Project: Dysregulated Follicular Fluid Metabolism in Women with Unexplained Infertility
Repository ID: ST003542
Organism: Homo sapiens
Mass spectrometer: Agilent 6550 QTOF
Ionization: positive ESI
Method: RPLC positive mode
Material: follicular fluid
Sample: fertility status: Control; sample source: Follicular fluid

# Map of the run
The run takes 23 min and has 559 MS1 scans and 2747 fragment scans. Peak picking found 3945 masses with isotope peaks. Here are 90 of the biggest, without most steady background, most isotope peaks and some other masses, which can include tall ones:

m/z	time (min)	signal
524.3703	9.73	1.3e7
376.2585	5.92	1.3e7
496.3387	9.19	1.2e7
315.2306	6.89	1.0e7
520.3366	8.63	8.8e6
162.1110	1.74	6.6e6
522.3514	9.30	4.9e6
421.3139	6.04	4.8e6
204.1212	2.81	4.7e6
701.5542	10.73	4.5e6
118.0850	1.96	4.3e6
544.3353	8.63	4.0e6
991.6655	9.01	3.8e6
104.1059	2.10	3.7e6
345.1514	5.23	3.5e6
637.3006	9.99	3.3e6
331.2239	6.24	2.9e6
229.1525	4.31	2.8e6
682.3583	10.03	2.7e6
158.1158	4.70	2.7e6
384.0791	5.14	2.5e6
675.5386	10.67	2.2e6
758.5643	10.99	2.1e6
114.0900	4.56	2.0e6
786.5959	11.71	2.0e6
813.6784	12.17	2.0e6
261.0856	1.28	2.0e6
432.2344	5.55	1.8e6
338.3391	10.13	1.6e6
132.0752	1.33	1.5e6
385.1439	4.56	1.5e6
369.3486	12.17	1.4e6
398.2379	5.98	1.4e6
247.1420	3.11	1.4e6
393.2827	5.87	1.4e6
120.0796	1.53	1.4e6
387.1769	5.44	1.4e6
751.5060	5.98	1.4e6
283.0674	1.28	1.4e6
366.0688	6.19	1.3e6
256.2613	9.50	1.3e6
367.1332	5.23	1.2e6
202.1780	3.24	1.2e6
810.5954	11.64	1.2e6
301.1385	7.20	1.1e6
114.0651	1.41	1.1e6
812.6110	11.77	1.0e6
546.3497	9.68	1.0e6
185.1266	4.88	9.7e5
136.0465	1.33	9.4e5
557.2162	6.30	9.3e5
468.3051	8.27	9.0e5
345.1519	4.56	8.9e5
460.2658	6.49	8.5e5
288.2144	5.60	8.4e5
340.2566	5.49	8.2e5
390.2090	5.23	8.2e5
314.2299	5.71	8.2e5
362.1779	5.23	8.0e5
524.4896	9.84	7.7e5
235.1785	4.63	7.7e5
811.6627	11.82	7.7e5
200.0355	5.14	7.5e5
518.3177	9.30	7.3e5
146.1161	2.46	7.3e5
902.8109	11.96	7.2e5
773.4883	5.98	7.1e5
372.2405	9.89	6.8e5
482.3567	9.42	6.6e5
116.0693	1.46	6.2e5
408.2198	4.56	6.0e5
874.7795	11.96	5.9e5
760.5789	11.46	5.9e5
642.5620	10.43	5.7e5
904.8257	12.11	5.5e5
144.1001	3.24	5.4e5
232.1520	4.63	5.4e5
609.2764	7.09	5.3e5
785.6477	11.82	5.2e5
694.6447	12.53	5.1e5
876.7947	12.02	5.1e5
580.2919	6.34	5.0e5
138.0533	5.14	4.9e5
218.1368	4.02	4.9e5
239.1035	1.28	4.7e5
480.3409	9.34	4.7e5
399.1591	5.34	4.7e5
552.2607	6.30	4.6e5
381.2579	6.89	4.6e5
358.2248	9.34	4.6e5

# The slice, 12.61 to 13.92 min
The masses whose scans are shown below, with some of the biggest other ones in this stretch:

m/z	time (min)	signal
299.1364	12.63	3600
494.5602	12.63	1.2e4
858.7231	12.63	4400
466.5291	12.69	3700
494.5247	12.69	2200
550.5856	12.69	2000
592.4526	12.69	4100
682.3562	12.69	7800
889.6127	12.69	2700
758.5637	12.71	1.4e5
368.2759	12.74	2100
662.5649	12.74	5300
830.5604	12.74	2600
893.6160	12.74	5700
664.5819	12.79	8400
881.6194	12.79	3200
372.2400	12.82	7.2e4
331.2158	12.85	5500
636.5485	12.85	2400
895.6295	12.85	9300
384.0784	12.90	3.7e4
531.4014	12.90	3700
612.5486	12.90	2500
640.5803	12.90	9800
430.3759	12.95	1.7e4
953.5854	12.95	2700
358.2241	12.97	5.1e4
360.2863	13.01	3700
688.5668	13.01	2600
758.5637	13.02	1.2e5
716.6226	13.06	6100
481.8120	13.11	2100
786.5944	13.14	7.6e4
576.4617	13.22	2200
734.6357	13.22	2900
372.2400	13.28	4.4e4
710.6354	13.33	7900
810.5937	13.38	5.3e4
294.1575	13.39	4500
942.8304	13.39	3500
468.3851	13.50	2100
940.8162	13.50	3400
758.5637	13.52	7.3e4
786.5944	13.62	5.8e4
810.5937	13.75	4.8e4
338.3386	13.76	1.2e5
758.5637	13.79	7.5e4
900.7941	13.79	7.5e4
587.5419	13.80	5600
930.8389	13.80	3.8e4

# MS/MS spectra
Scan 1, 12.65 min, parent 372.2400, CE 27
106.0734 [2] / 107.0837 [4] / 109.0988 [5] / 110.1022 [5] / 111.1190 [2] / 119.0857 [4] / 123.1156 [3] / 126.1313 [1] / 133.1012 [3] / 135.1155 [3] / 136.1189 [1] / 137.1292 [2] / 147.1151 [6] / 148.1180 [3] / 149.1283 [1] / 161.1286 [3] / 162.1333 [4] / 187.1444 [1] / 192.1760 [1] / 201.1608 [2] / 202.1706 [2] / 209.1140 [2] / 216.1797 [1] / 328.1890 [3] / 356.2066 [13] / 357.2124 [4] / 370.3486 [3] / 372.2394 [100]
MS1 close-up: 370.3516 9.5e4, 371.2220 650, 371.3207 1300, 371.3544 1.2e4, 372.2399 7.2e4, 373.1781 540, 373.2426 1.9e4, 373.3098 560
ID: By mass alone: 147.1151 C11H15+, 135.1155 C10H15+, 123.1156 C9H15+, 107.0837 C8H11+. Formula: undetermined. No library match.

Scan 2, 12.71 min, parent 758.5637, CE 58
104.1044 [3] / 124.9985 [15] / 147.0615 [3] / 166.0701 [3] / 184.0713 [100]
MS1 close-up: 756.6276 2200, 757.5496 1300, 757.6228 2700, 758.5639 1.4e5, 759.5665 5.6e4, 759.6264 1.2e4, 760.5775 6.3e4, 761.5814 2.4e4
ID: Level 3: PC 34:2 | C42H80NO8P | [M+H]+.
Peak formulas, by exact mass:
- 124.9985 = C2H6O4P+
- 184.0713 = C5H15NO4P+

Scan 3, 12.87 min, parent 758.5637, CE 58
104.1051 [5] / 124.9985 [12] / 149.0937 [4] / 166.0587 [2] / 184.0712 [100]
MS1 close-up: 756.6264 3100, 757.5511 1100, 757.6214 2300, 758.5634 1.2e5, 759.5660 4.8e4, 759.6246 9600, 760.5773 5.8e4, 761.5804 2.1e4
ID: phosphatidylcholine; PC 34:2; C42H80NO8P; [M+H]+.
Peak formulas, by exact mass:
- 104.1051 = C5H14NO+
- 124.9985 = C2H6O4P+
- 184.0712 = C5H15NO4P+

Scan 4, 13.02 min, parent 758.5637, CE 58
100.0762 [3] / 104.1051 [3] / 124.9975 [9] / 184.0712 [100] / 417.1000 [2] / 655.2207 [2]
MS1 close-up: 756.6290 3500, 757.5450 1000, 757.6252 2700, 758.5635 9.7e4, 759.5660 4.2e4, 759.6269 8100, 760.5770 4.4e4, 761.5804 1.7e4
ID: [M+H]+ of PC 34:2, C42H80NO8P (rule-based lipid annotation).
Peak formulas, by exact mass:
- 124.9975 = C2H6O4P+
- 184.0712 = C5H15NO4P+

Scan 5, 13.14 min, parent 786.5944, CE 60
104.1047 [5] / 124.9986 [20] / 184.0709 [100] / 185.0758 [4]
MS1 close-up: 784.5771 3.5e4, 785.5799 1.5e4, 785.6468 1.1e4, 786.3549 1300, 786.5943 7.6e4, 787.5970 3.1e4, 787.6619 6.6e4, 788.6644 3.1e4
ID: [M+H]+ of PC 36:2, C44H84NO8P (rule-based lipid annotation). Sum composition; the individual chains are not resolved.
Peak formulas, by exact mass:
- 124.9986 = C2H6O4P+
- 184.0709 = C5H15NO4P+

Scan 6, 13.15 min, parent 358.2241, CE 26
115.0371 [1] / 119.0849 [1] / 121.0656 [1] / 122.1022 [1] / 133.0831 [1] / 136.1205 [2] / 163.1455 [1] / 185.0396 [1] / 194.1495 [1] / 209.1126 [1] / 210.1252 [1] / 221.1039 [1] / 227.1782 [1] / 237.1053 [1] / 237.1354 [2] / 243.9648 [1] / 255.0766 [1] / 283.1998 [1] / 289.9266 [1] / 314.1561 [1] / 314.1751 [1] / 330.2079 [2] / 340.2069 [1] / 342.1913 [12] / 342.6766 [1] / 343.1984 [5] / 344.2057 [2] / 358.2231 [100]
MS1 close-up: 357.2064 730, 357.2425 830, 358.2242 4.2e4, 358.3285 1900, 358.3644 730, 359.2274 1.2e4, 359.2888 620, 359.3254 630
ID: Best ion formula, uncertain: C24H28N3+.
Peak formulas, by exact mass:
- 119.0849 = C9H11+
- 163.1455 = C12H19+
- 210.1252 = C15H16N+
- 221.1039 = C15H13N2+
- 237.1354 = C16H17N2+
- 342.1913 = C23H24N3+ loss of CH4
- 343.1984 = C23H25N3+•
- 358.2231 = C24H28N3+ (precursor)

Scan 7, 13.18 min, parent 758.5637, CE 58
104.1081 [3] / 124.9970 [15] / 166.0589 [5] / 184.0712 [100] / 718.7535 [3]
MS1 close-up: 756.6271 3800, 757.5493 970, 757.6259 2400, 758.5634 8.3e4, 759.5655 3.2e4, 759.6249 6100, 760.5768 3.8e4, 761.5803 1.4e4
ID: phosphatidylcholine; PC 34:2; C42H80NO8P; [M+H]+.
Peak formulas, by exact mass:
- 184.0712 = C5H15NO4P+

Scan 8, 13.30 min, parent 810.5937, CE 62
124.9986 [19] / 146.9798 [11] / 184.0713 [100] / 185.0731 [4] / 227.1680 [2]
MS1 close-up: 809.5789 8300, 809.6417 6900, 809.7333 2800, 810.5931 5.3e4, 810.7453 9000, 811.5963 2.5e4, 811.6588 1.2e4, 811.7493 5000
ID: C46H85NO8P+; most likely C46H84NO8P as [M+H]+. No structure assigned.
Peak formulas, by exact mass:
- 124.9986 = C2H6O4P+
- 184.0713 = C5H15NO4P+

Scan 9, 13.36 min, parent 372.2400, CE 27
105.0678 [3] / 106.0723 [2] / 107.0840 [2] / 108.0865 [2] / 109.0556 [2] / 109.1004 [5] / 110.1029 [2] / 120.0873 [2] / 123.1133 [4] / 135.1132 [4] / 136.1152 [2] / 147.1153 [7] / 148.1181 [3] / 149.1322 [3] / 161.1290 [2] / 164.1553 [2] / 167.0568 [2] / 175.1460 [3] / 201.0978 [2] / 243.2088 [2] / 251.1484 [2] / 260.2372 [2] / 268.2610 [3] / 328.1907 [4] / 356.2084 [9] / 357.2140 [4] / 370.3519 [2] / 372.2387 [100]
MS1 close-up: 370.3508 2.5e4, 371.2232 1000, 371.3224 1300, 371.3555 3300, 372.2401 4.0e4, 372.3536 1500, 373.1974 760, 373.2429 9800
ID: [M]+ of C25H30N3; best candidate, uncertain: Gentian violet cation, CN(C)c1ccc(C(=C2C=CC(=[N+](C)C)C=C2)c2ccc(N(C)C)cc2)cc1.

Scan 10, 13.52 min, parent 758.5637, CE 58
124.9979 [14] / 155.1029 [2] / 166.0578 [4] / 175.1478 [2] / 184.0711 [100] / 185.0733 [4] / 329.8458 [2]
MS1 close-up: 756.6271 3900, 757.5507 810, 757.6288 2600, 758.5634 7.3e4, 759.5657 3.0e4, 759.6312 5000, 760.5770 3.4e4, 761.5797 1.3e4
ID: Fragments are those of a phosphatidylcholine. Mass fits PC 34:2, C42H80NO8P, as [M+H]+. Sum composition; the individual chains are not resolved.
Peak formulas, by exact mass:
- 124.9979 = C2H6O4P+
- 184.0711 = C5H15NO4P+

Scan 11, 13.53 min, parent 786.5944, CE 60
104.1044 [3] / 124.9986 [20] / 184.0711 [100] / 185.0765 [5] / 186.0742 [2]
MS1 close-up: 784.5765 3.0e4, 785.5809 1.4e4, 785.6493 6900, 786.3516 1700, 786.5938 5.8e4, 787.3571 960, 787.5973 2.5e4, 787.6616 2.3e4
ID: Fragments are those of a phosphatidylcholine. Mass fits PC 36:2, C44H84NO8P, as [M+H]+.
Peak formulas, by exact mass:
- 124.9986 = C2H6O4P+
- 184.0711 = C5H15NO4P+

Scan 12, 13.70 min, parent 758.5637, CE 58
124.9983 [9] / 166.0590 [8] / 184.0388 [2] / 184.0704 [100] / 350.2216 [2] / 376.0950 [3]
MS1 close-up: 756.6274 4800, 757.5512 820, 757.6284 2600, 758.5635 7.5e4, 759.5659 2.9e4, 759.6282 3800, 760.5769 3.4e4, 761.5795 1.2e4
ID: PC 34:2, C42H80NO8P, [M+H]+; phosphatidylcholine by its class-specific fragments. Only the total of carbons and double bonds is known.
Peak formulas, by exact mass:
- 124.9983 = C2H6O4P+
- 184.0704 = C5H15NO4P+

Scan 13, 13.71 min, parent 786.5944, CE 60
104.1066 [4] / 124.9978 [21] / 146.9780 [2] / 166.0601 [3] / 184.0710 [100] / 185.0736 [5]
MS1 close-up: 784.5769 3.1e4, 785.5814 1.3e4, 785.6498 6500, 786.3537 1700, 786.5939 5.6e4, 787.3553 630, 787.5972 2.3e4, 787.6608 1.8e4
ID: Ion formula C44H85NO8P+; adduct and structure open.
Peak formulas, by exact mass:
- 124.9978 = C2H6O4P+
- 184.0710 = C5H15NO4P+

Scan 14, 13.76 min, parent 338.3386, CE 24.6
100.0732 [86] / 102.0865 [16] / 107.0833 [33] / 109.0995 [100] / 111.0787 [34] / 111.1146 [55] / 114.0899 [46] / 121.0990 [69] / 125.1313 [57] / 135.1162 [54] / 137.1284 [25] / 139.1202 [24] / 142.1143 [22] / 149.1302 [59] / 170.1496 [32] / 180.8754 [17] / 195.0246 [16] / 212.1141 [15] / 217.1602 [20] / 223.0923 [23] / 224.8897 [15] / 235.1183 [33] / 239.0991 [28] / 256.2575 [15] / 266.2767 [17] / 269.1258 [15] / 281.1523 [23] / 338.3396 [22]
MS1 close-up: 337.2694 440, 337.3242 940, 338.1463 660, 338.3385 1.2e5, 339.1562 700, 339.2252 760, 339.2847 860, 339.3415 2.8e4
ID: Best ion formula, uncertain: C22H44NO+.

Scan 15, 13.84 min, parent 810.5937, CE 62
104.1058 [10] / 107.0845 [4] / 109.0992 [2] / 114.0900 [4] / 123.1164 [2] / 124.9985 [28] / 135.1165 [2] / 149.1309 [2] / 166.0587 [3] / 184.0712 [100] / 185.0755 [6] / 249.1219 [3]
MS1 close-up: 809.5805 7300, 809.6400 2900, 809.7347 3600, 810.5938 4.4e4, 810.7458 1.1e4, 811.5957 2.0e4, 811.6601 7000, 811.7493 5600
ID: Lipid: PC 38:4 (C46H84NO8P, [M+H]+).
Peak formulas, by exact mass:
- 104.1058 = C5H14NO+
- 124.9985 = C2H6O4P+
- 184.0712 = C5H15NO4P+

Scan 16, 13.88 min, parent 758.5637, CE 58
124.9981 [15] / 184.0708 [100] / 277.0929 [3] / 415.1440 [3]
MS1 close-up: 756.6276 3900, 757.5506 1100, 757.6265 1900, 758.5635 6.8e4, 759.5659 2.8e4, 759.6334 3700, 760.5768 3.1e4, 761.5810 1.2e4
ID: Lipid: PC 34:2 (C42H80NO8P, [M+H]+).
Peak formulas, by exact mass:
- 124.9981 = C2H6O4P+
- 184.0708 = C5H15NO4P+

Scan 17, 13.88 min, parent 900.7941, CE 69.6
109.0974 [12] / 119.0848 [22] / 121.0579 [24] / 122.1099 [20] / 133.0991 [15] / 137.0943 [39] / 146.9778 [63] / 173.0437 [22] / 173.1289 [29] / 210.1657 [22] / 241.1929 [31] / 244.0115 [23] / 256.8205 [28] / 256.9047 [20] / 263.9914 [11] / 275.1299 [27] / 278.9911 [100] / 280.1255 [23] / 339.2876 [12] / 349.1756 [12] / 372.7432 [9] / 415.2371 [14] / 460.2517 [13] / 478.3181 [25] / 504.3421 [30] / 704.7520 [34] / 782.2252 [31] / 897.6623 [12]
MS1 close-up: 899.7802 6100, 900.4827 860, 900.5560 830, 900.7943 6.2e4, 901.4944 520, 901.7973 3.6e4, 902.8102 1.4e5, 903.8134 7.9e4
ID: Ion formula C57H106NO6+; adduct and structure open. This scan alone may not settle the call.

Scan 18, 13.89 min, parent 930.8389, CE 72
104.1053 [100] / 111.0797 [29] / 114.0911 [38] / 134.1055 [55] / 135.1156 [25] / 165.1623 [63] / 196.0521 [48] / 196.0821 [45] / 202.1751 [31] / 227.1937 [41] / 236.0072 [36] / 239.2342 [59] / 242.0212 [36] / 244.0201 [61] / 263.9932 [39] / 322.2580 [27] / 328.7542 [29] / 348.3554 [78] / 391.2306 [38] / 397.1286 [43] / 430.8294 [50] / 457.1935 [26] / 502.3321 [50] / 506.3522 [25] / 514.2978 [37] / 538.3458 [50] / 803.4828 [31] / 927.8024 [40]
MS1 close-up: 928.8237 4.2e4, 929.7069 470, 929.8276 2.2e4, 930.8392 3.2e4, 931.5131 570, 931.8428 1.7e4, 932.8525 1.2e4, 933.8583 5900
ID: Best ion formula, uncertain: C59H112NO6+.

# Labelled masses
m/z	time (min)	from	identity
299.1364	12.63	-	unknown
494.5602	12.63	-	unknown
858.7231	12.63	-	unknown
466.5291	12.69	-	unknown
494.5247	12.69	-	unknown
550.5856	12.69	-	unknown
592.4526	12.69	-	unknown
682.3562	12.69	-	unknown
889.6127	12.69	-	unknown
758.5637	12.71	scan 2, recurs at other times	PC 34:2, C42H80NO8P [M+H]+ (perhaps background, or a peak's tail)
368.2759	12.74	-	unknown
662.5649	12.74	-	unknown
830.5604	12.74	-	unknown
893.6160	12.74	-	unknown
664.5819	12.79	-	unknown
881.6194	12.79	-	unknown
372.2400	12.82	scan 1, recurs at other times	unknown (perhaps background, or a peak's tail)
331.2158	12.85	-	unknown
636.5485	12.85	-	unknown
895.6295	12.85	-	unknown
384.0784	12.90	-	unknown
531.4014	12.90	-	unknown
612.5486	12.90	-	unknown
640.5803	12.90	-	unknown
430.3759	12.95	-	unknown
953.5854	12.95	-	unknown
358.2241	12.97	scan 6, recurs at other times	tentatively C24H28N3+ (perhaps background, or a peak's tail)
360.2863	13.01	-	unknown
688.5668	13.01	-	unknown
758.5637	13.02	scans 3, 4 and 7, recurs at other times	PC 34:2, C42H80NO8P [M+H]+ (perhaps background, or a peak's tail)
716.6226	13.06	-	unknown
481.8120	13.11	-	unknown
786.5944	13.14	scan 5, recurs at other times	PC 36:2, C44H84NO8P [M+H]+ (perhaps background, or a peak's tail)
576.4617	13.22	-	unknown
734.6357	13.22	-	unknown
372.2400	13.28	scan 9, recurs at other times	tentatively Gentian violet cation, C25H30N3 [M]+, usually a lab contaminant (perhaps background, or a peak's tail)
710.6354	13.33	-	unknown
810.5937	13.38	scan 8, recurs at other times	probably C46H84NO8P [M+H]+ (perhaps background, or a peak's tail)
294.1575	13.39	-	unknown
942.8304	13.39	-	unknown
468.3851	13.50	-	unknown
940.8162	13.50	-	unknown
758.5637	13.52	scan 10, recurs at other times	PC 34:2, C42H80NO8P [M+H]+ (perhaps background, or a peak's tail)
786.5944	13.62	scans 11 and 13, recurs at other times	PC 36:2, C44H84NO8P [M+H]+ (perhaps background, or a peak's tail)
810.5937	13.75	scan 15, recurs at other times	PC 38:4, C46H84NO8P [M+H]+ (perhaps background, or a peak's tail)
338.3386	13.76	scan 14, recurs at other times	tentatively C22H44NO+ (perhaps background, or a peak's tail)
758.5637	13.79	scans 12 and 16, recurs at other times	PC 34:2, C42H80NO8P [M+H]+ (perhaps background, or a peak's tail)
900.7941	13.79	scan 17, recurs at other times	probably C57H106NO6+ (perhaps background, or a peak's tail)
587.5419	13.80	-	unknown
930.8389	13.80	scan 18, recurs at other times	tentatively C59H112NO6+ (perhaps background, or a peak's tail)